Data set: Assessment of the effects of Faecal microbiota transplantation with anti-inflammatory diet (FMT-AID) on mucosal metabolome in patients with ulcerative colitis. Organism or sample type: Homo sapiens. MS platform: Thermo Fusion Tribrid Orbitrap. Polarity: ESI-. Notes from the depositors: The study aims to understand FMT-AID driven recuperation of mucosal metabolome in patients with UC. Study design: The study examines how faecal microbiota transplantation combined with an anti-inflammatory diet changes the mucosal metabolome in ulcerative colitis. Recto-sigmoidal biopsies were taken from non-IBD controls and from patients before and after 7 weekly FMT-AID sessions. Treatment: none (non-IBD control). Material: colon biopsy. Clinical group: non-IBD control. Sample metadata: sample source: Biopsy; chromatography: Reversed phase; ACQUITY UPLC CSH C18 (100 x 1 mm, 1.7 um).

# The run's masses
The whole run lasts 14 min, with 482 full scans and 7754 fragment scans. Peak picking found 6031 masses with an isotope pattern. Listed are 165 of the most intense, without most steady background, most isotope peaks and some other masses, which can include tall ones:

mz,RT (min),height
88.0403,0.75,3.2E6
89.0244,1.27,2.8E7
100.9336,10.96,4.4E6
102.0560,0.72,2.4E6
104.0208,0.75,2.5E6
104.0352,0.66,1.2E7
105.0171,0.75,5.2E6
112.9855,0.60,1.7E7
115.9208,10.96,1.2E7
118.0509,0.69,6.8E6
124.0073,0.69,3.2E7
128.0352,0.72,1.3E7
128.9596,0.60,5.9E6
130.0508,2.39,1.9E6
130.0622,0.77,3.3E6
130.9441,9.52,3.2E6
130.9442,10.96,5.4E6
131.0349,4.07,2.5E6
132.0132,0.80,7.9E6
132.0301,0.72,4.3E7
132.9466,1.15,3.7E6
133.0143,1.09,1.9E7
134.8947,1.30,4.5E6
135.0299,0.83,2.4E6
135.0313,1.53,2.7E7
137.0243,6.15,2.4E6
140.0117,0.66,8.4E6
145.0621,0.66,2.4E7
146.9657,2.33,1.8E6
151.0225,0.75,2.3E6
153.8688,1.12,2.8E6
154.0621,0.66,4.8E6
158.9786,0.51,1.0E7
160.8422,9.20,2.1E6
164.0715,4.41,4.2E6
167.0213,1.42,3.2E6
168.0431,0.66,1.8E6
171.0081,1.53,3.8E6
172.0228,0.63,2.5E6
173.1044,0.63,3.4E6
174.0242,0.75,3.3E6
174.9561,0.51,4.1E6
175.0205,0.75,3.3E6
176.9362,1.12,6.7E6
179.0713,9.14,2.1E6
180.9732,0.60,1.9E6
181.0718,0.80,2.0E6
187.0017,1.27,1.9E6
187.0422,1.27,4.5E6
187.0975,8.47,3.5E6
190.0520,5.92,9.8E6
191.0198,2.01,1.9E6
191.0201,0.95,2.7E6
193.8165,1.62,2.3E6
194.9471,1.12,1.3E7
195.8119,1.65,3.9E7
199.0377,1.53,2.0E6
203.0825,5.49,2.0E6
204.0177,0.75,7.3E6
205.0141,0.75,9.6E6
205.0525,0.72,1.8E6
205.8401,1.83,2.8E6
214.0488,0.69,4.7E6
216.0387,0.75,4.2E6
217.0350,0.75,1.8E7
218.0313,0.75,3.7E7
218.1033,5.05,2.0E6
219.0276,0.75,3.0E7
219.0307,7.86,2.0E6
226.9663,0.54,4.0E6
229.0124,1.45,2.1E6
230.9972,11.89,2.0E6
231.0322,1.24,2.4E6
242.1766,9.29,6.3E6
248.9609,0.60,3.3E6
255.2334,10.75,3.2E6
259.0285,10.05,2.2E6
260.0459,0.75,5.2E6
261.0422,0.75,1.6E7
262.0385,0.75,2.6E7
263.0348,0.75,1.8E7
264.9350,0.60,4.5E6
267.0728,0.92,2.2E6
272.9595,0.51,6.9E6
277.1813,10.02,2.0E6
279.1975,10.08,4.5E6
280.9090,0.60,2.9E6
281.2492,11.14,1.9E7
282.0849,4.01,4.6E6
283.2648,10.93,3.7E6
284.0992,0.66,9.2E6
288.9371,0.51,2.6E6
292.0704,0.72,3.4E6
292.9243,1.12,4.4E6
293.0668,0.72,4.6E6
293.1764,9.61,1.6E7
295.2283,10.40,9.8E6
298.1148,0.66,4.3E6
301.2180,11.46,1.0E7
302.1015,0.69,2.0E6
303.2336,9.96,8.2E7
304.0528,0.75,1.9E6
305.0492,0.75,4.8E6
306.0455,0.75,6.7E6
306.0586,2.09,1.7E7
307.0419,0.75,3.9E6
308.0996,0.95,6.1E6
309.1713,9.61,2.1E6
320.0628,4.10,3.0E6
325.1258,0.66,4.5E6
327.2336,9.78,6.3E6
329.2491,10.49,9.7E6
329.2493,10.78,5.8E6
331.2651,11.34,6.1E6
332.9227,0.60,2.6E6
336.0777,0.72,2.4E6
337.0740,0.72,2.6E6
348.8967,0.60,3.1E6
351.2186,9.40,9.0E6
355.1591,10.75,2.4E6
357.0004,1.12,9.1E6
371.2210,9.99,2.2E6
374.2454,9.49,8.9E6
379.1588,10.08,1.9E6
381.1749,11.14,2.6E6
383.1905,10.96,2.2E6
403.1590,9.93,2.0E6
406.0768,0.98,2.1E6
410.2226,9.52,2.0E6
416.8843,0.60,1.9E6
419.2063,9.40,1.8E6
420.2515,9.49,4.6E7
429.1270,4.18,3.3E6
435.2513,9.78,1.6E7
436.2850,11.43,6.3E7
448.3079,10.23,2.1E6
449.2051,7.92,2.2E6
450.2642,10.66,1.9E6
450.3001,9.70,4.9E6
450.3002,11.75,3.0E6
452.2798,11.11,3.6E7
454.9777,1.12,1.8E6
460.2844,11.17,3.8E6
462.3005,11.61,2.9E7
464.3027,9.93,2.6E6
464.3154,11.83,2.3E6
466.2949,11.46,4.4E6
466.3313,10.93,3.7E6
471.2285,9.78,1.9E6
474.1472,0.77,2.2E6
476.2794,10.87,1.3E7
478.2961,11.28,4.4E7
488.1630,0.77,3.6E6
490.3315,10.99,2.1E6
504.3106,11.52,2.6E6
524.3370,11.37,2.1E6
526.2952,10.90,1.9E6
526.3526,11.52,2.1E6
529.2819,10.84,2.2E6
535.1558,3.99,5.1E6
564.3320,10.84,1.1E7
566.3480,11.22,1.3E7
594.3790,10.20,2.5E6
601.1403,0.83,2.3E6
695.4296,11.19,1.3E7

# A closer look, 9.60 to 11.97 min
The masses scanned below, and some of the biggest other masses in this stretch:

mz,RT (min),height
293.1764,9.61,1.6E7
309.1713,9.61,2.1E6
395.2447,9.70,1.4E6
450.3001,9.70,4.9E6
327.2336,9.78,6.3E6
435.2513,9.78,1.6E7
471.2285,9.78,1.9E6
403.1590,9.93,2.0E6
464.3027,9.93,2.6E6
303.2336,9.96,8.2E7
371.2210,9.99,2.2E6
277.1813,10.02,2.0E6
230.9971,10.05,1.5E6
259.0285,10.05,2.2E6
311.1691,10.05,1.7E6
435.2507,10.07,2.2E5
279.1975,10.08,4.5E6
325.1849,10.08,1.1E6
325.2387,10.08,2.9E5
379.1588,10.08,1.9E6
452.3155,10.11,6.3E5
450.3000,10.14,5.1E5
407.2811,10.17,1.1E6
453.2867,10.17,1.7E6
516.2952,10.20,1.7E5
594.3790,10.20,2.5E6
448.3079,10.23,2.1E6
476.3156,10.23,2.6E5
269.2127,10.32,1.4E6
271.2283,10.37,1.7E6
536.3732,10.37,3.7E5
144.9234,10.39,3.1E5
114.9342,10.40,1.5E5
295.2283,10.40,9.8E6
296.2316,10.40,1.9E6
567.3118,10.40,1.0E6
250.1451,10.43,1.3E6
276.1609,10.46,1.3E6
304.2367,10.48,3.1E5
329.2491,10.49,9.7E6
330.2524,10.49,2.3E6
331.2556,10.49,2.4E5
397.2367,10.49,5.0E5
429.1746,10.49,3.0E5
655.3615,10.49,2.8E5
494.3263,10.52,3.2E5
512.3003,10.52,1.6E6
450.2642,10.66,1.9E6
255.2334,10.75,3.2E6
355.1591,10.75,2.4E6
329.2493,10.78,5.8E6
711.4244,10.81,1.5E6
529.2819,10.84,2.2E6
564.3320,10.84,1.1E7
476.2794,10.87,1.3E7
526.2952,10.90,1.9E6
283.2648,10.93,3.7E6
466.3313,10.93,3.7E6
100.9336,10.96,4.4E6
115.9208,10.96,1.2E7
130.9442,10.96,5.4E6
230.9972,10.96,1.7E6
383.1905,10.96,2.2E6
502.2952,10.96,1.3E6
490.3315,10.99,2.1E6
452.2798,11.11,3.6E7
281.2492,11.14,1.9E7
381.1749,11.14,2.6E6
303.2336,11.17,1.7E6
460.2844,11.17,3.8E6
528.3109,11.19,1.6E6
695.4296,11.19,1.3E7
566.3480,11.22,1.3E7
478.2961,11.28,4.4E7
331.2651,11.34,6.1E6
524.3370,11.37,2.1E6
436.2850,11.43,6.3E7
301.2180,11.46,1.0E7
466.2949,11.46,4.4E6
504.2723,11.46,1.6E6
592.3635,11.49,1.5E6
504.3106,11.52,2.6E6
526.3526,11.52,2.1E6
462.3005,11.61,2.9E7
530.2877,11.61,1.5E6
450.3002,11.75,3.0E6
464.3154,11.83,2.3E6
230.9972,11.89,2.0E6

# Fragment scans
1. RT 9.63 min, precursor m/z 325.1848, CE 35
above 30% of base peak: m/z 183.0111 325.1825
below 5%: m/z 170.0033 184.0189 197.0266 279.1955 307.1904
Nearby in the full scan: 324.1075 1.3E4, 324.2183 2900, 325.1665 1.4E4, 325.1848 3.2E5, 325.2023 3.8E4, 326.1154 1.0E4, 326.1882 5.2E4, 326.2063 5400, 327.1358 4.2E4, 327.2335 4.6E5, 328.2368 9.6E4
Tentatively 4-dodecan-6-ylbenzenesulfonic acid, CCCCCCC(CCCCC)c1ccc(S(=O)(=O)O)cc1 or a related isomer (C18H30O3S, [M-H]-). (p = 0.52). Class: Benzene and substituted derivatives.
Peak formulas, by exact mass: m/z 325.1825 precursor; m/z 279.1955 C17H27O3- (loss of CH2S); m/z 197.0266 C9H9O3S- (loss of C9H20); m/z 184.0189 C8H8O3S-•; m/z 183.0111 C8H7O3S- (loss of C10H22)

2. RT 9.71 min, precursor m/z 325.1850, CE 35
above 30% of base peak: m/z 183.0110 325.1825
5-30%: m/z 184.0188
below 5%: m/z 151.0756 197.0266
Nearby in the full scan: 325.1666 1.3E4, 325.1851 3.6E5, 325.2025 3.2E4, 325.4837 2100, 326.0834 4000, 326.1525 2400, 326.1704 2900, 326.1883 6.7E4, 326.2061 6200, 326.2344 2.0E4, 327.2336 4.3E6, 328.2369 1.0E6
Tentatively 4-dodecan-6-ylbenzenesulfonic acid, CCCCCCC(CCCCC)c1ccc(S(=O)(=O)O)cc1 or a related isomer (C18H30O3S, [M-H]-). (p = 0.52). Class: Benzene and substituted derivatives.
Peak formulas, by exact mass: m/z 325.1825 precursor; m/z 197.0266 C9H9O3S- (loss of C9H20); m/z 184.0188 C8H8O3S-•; m/z 183.0110 C8H7O3S- (loss of C10H22); m/z 151.0756 C9H11O2- (loss of C9H18OS)

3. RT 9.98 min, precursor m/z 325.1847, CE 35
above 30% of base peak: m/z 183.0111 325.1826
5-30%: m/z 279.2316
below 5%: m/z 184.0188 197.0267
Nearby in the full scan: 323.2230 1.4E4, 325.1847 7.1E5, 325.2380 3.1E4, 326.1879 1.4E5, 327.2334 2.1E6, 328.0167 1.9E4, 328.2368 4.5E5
C18H29O3S-; most likely C18H30O3S as [M-H]-. No structure assigned. (p = 1.00). Class: Benzene and substituted derivatives.
Candidates for C18H30O3S [M-H]-, with the chance of each: 4-dodecan-3-ylbenzenesulfonic acid, CCCCCCCCCC(CC)c1ccc(S(=O)(=O)O)cc1, p=0.19; 4-dodecan-2-ylbenzenesulfonic acid, CCCCCCCCCCC(C)c1ccc(S(=O)(=O)O)cc1, p=0.07; Dodecylbenzenesulfonic acid, CCCCCCCCCCCCc1ccc(S(=O)(=O)O)cc1, p=0.06; not listed, p=0.68
Peak formulas, by exact mass: m/z 325.1826 precursor; m/z 197.0267 C9H9O3S- (loss of C9H20); m/z 184.0188 C8H8O3S-•; m/z 183.0111 C8H7O3S- (loss of C10H22)

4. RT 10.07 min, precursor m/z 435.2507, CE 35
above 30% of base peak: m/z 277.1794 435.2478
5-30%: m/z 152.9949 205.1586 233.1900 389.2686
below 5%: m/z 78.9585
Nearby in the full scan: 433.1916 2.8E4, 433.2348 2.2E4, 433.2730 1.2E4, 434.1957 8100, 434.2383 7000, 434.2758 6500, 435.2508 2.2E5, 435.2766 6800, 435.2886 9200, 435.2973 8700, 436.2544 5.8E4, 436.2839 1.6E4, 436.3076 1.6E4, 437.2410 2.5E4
C23H35N2O6-; most likely C23H36N2O6 as [M-H]-. No structure assigned. (p = 0.97). Class: Carboxylic acids and derivatives.
Candidates for C23H36N2O6 [M-H]-, with the chance of each: CC(C)(C)c1cc(CCC(=O)OCCNC(=O)C(=O)NCCO)cc(C(C)(C)C)c1O (in silico), p=0.21; not listed, p=0.79
Peak formulas, by exact mass: m/z 435.2478 precursor; m/z 277.1794 C17H25O3- (loss of C6H10N2O3); m/z 233.1900 C16H25O-; m/z 205.1586 C14H21O-

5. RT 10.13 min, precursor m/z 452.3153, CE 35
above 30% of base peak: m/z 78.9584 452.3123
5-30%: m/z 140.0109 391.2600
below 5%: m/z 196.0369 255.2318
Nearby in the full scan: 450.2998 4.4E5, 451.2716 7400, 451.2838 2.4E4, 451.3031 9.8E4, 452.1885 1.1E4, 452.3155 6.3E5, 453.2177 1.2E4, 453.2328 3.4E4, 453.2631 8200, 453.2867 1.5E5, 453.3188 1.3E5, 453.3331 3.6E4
Probably LPE O-17:0, C22H48NO6P, as [M-H]-. (p = 0.82).
Peak formulas, by exact mass: m/z 452.3123 precursor; m/z 391.2600 C20H40O5P- (loss of C2H7NO); m/z 255.2318 C16H31O2- (loss of C6H16NO4P); m/z 196.0369 C5H11NO5P-; m/z 140.0109 C2H7NO4P-; m/z 78.9584 O3P-

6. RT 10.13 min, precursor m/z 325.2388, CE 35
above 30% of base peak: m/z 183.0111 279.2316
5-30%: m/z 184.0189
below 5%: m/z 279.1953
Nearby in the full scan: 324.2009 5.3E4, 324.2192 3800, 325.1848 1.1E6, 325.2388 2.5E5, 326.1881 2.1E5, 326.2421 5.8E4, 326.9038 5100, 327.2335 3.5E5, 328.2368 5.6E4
Ion formula C19H33O4-; adduct and structure open. (p = 1.00). Class: Fatty Acyls.
Peak formulas, by exact mass: m/z 279.2316 C18H31O2- (loss of CH2O2); m/z 279.1953 C17H27O3- (loss of C2H6O)

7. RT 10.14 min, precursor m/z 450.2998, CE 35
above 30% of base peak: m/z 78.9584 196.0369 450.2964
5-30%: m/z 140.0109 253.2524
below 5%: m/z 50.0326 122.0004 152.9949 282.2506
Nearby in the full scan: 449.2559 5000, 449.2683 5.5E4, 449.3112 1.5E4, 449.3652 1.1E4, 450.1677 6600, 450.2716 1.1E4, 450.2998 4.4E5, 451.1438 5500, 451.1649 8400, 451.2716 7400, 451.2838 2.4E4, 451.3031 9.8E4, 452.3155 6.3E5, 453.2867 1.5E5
Ion formula C22H45NO6P-; adduct and structure open. (p = 1.00). Class: Glycerophospholipids.
Peak formulas, by exact mass: m/z 450.2964 precursor; m/z 253.2524 C17H33O- (loss of C5H12NO5P); m/z 196.0369 C5H11NO5P-; m/z 152.9949 C3H6O5P-; m/z 140.0109 C2H7NO4P-; m/z 122.0004 C2H5NO3P-; m/z 78.9584 O3P-

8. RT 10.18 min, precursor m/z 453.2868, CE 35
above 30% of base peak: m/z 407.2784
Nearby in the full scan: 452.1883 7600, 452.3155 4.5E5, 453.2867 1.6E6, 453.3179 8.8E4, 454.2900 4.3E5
Ion formula C25H41O7-; adduct and structure open. (p = 0.99). Class: Steroids and steroid derivatives.
Peak formulas, by exact mass: m/z 407.2784 C24H39O5- (loss of CH2O2)

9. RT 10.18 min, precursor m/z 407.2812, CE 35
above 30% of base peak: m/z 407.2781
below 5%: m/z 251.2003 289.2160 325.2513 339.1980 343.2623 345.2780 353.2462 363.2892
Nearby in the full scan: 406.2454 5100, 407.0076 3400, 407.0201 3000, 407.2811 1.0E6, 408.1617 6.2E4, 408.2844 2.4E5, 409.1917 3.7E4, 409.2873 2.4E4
cholic acid, CC(CCC(=O)O)C1CCC2C3C(O)CC4CC(O)CCC4(C)C3CC(O)C12C or a close isomer (C24H40O5, [M-H]-). (p = 1.00). Class: Steroids and steroid derivatives.
Candidates for C24H40O5 [M-H]-, with the chance of each: cholic acid, CC(CCC(=O)O)C1CCC2C3C(O)CC4CC(O)CCC4(C)C3CC(O)C12C, p=0.36; 3alpha,11beta,12beta-Trihydroxy-5beta-cholan-24-oic Acid, CC(CCC(=O)O)C1CCC2C3CCC4CC(O)CCC4(C)C3C(O)C(O)C12C, p=0.14; 1,3,12-Trihydroxycholan-24-oic acid, CC(CCC(=O)O)C1CCC2C3CCC4CC(O)CC(O)C4(C)C3CC(O)C12C, p=0.06; avicholic acid, CC(CCC(=O)O)C1C(O)CC2C3C(O)CC4CC(O)CCC4(C)C3CCC21C, p=0.06; not listed, p=0.38
Peak formulas, by exact mass: m/z 407.2781 precursor; m/z 363.2892 C23H39O3- (loss of CO2); m/z 353.2462 C24H33O2- (loss of 3 H2O); m/z 345.2780 C23H37O2- (loss of CH2O3); m/z 343.2623 C23H35O2- (loss of CH2O2 + H2O); m/z 325.2513 C23H33O-; m/z 289.2160 C19H29O2- (loss of C5H10O3); m/z 251.2003 C16H27O2- (loss of C8H12O3)

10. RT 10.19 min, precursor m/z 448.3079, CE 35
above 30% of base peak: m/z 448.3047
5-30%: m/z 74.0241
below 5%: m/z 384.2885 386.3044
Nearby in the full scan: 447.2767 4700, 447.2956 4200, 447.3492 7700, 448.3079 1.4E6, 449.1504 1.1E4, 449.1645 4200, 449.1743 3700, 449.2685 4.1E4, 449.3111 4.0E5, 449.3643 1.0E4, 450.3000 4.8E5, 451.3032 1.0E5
Ion formula C26H42NO5-; adduct and structure open. (p = 1.00).
Peak formulas, by exact mass: m/z 448.3047 precursor; m/z 386.3044 C25H40NO2- (loss of CH2O3); m/z 384.2885 C25H38NO2- (loss of CH2O2 + H2O); m/z 74.0241 C2H4NO2-

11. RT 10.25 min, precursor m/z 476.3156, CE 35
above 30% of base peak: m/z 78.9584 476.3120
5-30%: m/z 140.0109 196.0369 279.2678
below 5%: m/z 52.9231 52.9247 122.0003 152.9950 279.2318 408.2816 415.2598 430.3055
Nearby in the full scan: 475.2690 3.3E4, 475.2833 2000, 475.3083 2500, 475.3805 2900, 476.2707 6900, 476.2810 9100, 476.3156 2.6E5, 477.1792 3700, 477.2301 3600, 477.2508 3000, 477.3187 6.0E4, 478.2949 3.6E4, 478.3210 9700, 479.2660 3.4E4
Ion formula C24H47NO6P-; adduct and structure open. (p = 0.96). Class: Glycerophospholipids.
Peak formulas, by exact mass: m/z 476.3120 precursor; m/z 430.3055 C23H45NO4P- (loss of CH2O2); m/z 415.2598 C22H40O5P- (loss of C2H7NO); m/z 279.2678 C19H35O- (loss of C5H12NO5P); m/z 279.2318 C18H31O2- (loss of C6H16NO4P); m/z 196.0369 C5H11NO5P-; m/z 152.9950 C3H6O5P-; m/z 140.0109 C2H7NO4P-; m/z 122.0003 C2H5NO3P-; m/z 78.9584 O3P-

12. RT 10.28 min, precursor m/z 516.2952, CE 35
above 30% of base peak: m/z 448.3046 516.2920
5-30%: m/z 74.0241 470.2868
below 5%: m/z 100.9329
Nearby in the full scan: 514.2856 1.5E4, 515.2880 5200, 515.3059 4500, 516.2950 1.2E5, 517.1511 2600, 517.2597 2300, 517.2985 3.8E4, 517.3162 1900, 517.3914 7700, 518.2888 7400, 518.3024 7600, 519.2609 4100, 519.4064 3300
Tentative composition C27H43NNaO7-. This ion alone may not settle the call. (p = 0.64).
Peak formulas, by exact mass: m/z 516.2920 precursor; m/z 470.2868 C26H41NNaO5- (loss of CH2O2); m/z 448.3046 C26H42NO5- (loss of CHNaO2); m/z 74.0241 C2H4NO2-

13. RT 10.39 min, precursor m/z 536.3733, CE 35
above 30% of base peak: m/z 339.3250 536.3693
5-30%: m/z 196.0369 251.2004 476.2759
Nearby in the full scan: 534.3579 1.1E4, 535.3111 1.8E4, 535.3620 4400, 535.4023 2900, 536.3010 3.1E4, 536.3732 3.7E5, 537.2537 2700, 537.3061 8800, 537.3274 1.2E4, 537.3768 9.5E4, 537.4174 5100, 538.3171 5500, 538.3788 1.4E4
lysophosphatidylethanolamine; LPE 22:0; C27H56NO7P; [M-H]-.
Peak formulas, by exact mass: m/z 536.3693 precursor; m/z 339.3250 C22H43O2- (loss of C5H12NO5P); m/z 251.2004 C16H27O2-; m/z 196.0369 C5H11NO5P-

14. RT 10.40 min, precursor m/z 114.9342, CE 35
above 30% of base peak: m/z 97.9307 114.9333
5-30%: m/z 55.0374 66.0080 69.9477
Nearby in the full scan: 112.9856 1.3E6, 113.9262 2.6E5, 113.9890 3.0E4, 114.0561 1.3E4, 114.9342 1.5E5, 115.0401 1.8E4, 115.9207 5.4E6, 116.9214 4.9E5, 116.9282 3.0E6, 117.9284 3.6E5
Likely inorganic or metal-containing ion. (p = 0.65)

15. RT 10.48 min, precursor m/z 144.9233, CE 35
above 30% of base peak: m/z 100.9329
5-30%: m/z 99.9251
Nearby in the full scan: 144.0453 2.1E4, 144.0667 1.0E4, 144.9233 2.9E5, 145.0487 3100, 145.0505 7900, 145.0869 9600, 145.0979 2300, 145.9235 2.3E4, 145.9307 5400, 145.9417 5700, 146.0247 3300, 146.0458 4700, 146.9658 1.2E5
Likely inorganic or metal-containing ion. (p = 0.80)

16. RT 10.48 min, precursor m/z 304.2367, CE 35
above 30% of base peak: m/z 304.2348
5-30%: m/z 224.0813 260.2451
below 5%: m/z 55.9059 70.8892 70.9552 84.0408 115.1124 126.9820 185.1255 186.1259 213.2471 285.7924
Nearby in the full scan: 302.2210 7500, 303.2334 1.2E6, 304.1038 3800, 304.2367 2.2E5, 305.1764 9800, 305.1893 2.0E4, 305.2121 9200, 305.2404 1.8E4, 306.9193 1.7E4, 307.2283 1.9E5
Ion formula C20H31O2-; adduct and structure open. The selected precursor is its M+1 isotope peak.

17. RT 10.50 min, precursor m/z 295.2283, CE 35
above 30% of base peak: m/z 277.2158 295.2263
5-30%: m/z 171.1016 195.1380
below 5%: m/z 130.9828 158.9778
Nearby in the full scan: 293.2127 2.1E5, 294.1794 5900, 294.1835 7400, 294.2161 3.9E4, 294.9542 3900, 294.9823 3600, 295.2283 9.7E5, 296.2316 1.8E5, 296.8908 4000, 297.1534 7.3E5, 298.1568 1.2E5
Tentatively the lipid FA 18:2;O (C18H32O3, [M-H]-). (p = 0.57).
Peak formulas, by exact mass: m/z 295.2263 precursor; m/z 277.2158 C18H29O2- (loss of H2O); m/z 195.1380 C12H19O2- (loss of C6H12O); m/z 171.1016 C9H15O3- (loss of C9H16)

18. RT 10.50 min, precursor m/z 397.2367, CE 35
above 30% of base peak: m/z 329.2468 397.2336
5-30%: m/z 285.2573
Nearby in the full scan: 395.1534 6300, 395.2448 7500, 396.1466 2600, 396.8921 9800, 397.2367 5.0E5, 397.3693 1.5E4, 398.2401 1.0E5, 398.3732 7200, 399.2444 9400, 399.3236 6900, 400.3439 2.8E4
Probably FA 22:5, C22H34O2, as [M-H+HCOONa]-. This ion alone may not settle the call. (p = 0.70).
Peak formulas, by exact mass: m/z 397.2336 precursor; m/z 329.2468 C22H33O2- (loss of CHNaO2); m/z 285.2573 C21H33- (loss of C2HNaO4)

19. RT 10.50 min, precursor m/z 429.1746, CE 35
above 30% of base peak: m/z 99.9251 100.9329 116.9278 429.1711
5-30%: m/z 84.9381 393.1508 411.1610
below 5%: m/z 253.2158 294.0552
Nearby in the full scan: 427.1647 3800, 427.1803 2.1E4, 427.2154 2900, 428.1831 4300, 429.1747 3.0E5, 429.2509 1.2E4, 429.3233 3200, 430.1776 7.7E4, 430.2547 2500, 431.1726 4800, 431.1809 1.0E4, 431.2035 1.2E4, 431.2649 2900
Losses from the precursor: H2O to 411.1610, 2 H2O to 393.1508. Formula: undetermined. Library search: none.

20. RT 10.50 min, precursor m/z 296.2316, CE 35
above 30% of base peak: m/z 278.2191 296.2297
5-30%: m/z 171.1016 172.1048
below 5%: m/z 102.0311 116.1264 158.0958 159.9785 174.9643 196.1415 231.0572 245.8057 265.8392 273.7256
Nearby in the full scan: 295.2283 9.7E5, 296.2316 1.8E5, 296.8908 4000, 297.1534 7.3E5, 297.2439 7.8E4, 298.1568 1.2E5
Ion formula C18H31O3-; adduct and structure open. The selected precursor is its M+1 isotope peak.

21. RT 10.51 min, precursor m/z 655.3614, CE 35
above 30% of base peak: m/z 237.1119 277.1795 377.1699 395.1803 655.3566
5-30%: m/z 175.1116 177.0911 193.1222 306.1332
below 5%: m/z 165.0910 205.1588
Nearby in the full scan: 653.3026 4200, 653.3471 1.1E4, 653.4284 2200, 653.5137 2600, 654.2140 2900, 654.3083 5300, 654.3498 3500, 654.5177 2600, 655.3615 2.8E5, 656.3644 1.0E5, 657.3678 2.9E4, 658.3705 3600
C36H51N2O9-; most likely C36H52N2O9 as [M-H]-. No structure assigned. (p = 0.90). Class: Carboxylic acids and derivatives.
Peak formulas, by exact mass: m/z 655.3566 precursor; m/z 395.1803 C19H27N2O7-; m/z 377.1699 C19H25N2O6-; m/z 306.1332 C16H20NO5-; m/z 277.1795 C17H25O3-; m/z 237.1119 C13H17O4-; m/z 205.1588 C14H21O-; m/z 193.1222 C12H17O2-; m/z 177.0911 C11H13O2-; m/z 175.1116 C12H15O-; m/z 165.0910 C10H13O2-

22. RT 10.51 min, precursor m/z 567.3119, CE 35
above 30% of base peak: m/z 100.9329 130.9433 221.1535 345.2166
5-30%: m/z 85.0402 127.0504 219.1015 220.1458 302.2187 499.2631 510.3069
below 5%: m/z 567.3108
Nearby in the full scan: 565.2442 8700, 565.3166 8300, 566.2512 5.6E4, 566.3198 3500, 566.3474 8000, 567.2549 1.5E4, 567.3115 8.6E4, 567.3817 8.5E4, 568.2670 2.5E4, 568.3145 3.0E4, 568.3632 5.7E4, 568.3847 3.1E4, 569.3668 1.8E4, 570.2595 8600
Formula: undetermined. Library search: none. The spectrum may be mixed.

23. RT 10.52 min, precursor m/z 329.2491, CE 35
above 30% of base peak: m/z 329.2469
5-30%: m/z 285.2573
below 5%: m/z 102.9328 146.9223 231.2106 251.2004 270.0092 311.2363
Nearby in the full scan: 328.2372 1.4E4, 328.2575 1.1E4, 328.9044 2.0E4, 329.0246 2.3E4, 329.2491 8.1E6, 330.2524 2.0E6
Appears at about the same time as scan 18, and the two masses fit one molecule, C22H34O2, as [M-H+HCOONa]- there and [M-H]- here. That would make the ion C22H33O2-.
Peak formulas, by exact mass: m/z 329.2469 precursor; m/z 311.2363 C22H31O- (loss of H2O); m/z 285.2573 C21H33- (loss of CO2); m/z 251.2004 C16H27O2- (loss of C6H6); m/z 231.2106 C17H27- (loss of C5H6O2)

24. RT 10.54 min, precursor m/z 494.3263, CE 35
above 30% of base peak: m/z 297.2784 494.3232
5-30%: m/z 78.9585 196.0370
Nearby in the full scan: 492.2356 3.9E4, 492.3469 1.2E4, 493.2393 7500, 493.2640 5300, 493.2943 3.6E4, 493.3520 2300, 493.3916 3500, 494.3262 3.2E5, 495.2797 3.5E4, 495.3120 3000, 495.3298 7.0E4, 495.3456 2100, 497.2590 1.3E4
[M-H]- of LPE 19:0, C24H50NO7P (rule-based lipid annotation).
Peak formulas, by exact mass: m/z 494.3232 precursor; m/z 297.2784 C19H37O2- (loss of C5H12NO5P); m/z 196.0370 C5H11NO5P-; m/z 78.9585 O3P-

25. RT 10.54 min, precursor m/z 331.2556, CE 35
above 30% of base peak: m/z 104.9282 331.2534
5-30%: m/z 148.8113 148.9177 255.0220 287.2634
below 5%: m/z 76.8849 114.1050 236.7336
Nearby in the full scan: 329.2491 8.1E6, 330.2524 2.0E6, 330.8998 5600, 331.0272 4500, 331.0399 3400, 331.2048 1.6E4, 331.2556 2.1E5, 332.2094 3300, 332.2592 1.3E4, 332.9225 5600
Tentative composition C22H33O2-. The selected precursor is its M+2 isotope peak.

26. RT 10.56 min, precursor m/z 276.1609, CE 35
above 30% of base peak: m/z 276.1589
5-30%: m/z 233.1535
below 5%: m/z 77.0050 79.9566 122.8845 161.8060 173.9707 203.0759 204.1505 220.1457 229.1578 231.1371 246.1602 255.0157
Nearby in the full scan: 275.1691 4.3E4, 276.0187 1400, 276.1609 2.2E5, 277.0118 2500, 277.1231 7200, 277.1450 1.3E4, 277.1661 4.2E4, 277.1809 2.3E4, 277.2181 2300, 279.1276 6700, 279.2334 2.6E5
[M-H]- of C16H23NO3, probably 2,6-ditert-butyl-4-[(E)-2-nitroethenyl]phenol, CC(C)(C)c1cc(C=C[N+](=O)[O-])cc(C(C)(C)C)c1O. (p = 0.72). Class: Benzene and substituted derivatives.
Candidates for C16H23NO3 [M-H]-, with the chance of each: 2,6-ditert-butyl-4-[(E)-2-nitroethenyl]phenol, CC(C)(C)c1cc(C=C[N+](=O)[O-])cc(C(C)(C)C)c1O, p=0.72; not listed, p=0.28
Peak formulas, by exact mass: m/z 276.1589 precursor; m/z 233.1535 C15H21O2- (loss of HNCO); m/z 231.1371 C15H19O2- (loss of CH3NO); m/z 220.1457 C14H20O2-•

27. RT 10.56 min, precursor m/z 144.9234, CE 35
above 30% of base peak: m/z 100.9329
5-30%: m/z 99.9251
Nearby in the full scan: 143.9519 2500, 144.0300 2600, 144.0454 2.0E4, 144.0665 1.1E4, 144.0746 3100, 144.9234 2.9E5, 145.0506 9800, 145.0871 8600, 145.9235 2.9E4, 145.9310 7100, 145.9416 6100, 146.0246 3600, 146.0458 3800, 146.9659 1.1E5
Likely inorganic or metal-containing ion. (p = 0.80)

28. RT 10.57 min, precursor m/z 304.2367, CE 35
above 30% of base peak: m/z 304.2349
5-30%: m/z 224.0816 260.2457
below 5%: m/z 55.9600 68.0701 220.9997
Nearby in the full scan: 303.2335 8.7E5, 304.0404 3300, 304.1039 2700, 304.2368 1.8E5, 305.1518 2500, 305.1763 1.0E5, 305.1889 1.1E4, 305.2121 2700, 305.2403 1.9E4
Ion formula C20H31O2-; adduct and structure open. The selected precursor is its M+1 isotope peak.

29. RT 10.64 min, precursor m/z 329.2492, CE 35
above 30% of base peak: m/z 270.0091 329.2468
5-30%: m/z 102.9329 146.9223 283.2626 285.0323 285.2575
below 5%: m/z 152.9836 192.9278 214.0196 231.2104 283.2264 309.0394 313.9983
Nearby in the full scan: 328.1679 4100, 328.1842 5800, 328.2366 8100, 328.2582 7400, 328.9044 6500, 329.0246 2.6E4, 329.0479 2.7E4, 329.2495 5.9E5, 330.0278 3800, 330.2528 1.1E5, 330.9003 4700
Elutes with scan 18, and together they fit one molecule, C22H34O2, as [M-H+HCOONa]- there and [M-H]- here. That would make the ion C22H33O2-.

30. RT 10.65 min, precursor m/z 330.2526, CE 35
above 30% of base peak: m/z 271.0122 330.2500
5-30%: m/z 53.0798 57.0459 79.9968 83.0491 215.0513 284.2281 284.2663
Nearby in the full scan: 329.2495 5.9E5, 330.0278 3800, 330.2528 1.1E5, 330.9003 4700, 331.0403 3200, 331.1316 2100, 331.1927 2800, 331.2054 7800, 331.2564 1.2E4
Ion formula C22H33O2-; adduct and structure open. The selected precursor is its M+1 isotope peak.

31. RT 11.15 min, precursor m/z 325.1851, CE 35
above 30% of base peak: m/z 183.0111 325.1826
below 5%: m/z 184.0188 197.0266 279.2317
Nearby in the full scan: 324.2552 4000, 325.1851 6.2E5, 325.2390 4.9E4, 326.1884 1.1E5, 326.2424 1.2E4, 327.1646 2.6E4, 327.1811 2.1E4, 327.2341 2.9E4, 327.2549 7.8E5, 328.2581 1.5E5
Tentatively 4-dodecan-6-ylbenzenesulfonic acid, CCCCCCC(CCCCC)c1ccc(S(=O)(=O)O)cc1 or a related isomer (C18H30O3S, [M-H]-). (p = 0.52). Class: Benzene and substituted derivatives.
Peak formulas, by exact mass: m/z 325.1826 precursor; m/z 197.0266 C9H9O3S- (loss of C9H20); m/z 184.0188 C8H8O3S-•; m/z 183.0111 C8H7O3S- (loss of C10H22)

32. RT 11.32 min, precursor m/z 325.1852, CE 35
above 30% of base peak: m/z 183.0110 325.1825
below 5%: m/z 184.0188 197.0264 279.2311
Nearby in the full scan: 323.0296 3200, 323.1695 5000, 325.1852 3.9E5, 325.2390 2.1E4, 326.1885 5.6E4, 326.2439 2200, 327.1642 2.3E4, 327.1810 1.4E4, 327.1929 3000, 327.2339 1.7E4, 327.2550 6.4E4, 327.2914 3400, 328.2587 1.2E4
Tentatively 4-dodecan-6-ylbenzenesulfonic acid, CCCCCCC(CCCCC)c1ccc(S(=O)(=O)O)cc1 or a related isomer (C18H30O3S, [M-H]-). (p = 0.52). Class: Benzene and substituted derivatives.
Peak formulas, by exact mass: m/z 325.1825 precursor; m/z 197.0264 C9H9O3S- (loss of C9H20); m/z 184.0188 C8H8O3S-•; m/z 183.0110 C8H7O3S- (loss of C10H22)

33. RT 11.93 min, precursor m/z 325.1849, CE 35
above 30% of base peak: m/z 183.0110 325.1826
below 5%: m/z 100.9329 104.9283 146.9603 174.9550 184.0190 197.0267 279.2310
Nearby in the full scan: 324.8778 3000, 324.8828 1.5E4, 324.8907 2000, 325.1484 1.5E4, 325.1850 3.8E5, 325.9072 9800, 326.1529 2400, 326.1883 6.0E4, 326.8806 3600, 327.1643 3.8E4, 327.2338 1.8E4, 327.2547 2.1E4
C18H29O3S-; most likely C18H30O3S as [M-H]-. No structure assigned. (p = 0.97). Class: Benzene and substituted derivatives.
Candidates for C18H30O3S [M-H]-, with the chance of each: 4-dodecan-2-ylbenzenesulfonic acid, CCCCCCCCCCC(C)c1ccc(S(=O)(=O)O)cc1, p=0.23; 4-dodecan-3-ylbenzenesulfonic acid, CCCCCCCCCC(CC)c1ccc(S(=O)(=O)O)cc1, p=0.10; Dodecylbenzenesulfonic acid, CCCCCCCCCCCCc1ccc(S(=O)(=O)O)cc1, p=0.03; not listed, p=0.64
Peak formulas, by exact mass: m/z 325.1826 precursor; m/z 197.0267 C9H9O3S- (loss of C9H20); m/z 184.0190 C8H8O3S-•; m/z 183.0110 C8H7O3S- (loss of C10H22)

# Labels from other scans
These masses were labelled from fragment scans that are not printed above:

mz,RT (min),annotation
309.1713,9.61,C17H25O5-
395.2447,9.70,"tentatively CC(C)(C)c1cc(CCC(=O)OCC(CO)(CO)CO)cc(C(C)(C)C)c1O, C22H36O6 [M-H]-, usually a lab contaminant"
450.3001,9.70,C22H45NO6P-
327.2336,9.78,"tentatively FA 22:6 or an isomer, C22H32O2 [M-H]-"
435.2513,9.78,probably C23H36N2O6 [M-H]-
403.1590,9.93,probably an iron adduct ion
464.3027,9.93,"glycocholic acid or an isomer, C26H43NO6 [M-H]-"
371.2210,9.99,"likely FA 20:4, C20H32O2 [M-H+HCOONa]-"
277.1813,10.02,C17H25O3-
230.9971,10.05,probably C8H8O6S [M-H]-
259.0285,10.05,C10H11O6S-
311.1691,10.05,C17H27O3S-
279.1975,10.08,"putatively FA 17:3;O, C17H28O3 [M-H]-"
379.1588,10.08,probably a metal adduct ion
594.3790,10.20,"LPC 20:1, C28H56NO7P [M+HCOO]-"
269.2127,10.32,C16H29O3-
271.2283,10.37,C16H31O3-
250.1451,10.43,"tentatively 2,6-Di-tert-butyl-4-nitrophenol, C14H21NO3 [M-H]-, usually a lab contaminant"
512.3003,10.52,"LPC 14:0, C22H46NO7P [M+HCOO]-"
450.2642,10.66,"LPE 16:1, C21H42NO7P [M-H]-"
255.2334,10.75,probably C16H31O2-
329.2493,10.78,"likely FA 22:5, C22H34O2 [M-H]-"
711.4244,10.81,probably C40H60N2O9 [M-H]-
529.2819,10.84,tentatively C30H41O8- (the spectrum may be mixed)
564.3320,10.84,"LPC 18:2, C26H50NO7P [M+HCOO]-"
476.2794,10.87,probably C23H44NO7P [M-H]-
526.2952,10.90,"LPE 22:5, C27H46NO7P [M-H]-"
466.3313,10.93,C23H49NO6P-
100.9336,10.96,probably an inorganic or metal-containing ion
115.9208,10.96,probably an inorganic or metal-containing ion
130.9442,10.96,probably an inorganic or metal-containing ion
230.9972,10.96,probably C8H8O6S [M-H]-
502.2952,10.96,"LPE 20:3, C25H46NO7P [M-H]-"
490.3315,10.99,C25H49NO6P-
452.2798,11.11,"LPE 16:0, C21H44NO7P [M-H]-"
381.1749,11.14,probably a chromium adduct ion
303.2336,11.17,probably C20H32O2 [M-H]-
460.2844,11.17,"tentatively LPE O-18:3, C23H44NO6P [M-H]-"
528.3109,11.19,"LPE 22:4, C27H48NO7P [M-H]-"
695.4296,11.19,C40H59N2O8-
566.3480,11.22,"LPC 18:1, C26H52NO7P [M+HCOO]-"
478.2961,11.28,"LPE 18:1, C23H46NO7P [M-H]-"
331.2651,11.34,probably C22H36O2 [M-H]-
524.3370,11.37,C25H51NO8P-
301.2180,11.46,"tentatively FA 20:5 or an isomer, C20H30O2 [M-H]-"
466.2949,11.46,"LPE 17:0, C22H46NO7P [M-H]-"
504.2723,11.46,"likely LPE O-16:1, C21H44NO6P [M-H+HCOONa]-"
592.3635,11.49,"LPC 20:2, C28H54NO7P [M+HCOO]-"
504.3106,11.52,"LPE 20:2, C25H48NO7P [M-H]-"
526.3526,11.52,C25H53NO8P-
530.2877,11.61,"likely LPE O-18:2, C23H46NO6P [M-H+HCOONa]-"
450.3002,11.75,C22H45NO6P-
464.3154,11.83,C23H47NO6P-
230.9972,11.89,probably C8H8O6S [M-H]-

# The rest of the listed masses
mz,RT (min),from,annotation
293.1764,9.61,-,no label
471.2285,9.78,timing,probably [M+Cl]- of the molecule that gives 435.2513 (C23H36N2O6)
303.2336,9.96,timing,probably [M-H]- of the molecule that gives 371.2210 (likely FA 20:4)
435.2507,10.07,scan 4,probably C23H36N2O6 [M-H]-
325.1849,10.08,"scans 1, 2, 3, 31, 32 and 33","tentatively 4-dodecan-6-ylbenzenesulfonic acid or an isomer, C18H30O3S [M-H]-, usually a lab contaminant"
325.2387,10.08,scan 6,C19H33O4-
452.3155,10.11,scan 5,"likely LPE O-17:0, C22H48NO6P [M-H]-"
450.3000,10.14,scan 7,C22H45NO6P-
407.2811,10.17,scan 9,"cholic acid or an isomer, C24H40O5 [M-H]-"
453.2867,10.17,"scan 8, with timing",probably [M+HCOO]- of the molecule that gives 407.2811 (cholic acid or an isomer)
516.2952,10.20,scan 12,tentatively C27H43NNaO7-
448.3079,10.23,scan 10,C26H42NO5-
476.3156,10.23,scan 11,C24H47NO6P-
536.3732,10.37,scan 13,"LPE 22:0, C27H56NO7P [M-H]-"
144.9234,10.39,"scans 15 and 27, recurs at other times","probably an inorganic or metal-containing ion (perhaps background, or a peak's tail)"
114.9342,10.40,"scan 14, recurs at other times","probably an inorganic or metal-containing ion (perhaps background, or a peak's tail)"
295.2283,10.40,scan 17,"tentatively FA 18:2;O, C18H32O3 [M-H]-"
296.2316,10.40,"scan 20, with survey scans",probably an isotope peak of 295.2283
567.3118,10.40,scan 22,no label
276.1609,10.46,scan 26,"likely 2,6-ditert-butyl-4-[(E)-2-nitroethenyl]phenol, C16H23NO3 [M-H]-, usually a lab contaminant"
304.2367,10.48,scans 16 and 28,perhaps an isotope peak of C20H31O2-
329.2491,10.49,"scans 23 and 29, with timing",probably [M-H]- of the molecule that gives 397.2367 (likely FA 22:5)
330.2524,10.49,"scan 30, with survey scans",probably an isotope peak of 329.2491
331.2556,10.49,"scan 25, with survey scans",probably an isotope peak of 329.2491
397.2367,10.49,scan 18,"likely FA 22:5, C22H34O2 [M-H+HCOONa]-"
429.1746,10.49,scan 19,no label
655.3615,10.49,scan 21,probably C36H52N2O9 [M-H]-
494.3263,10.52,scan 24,"LPE 19:0, C24H50NO7P [M-H]-"
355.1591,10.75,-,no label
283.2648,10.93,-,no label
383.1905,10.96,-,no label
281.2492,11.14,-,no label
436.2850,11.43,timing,probably [M-H]- of the molecule that gives 504.2723 (likely LPE O-16:1)
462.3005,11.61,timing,probably [M-H]- of the molecule that gives 530.2877 (likely LPE O-18:2)

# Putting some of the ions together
- At 9.78 min, 2 masses probably come from one molecule, C23H36N2O6: 435.2513 [M-H]- and 471.2285 [M+Cl]-.
- At 9.99 min, 2 masses probably come from one molecule, likely FA 20:4 (C20H32O2): 371.2210 [M-H+HCOONa]- and 303.2336 [M-H]-.
- At 10.17 min, 2 masses probably come from one molecule, cholic acid or an isomer (C24H40O5): 407.2811 [M-H]- and 453.2867 [M+HCOO]-.
- At 10.49 min, 2 masses probably come from one molecule, likely FA 22:5 (C22H34O2): 397.2367 [M-H+HCOONa]- and 329.2491 [M-H]-.
- At 11.46 min, 2 masses probably come from one molecule, likely LPE O-16:1 (C21H44NO6P): 504.2723 [M-H+HCOONa]- and 436.2850 [M-H]-.
- At 11.61 min, 2 masses probably come from one molecule, likely LPE O-18:2 (C23H46NO6P): 530.2877 [M-H+HCOONa]- and 462.3005 [M-H]-.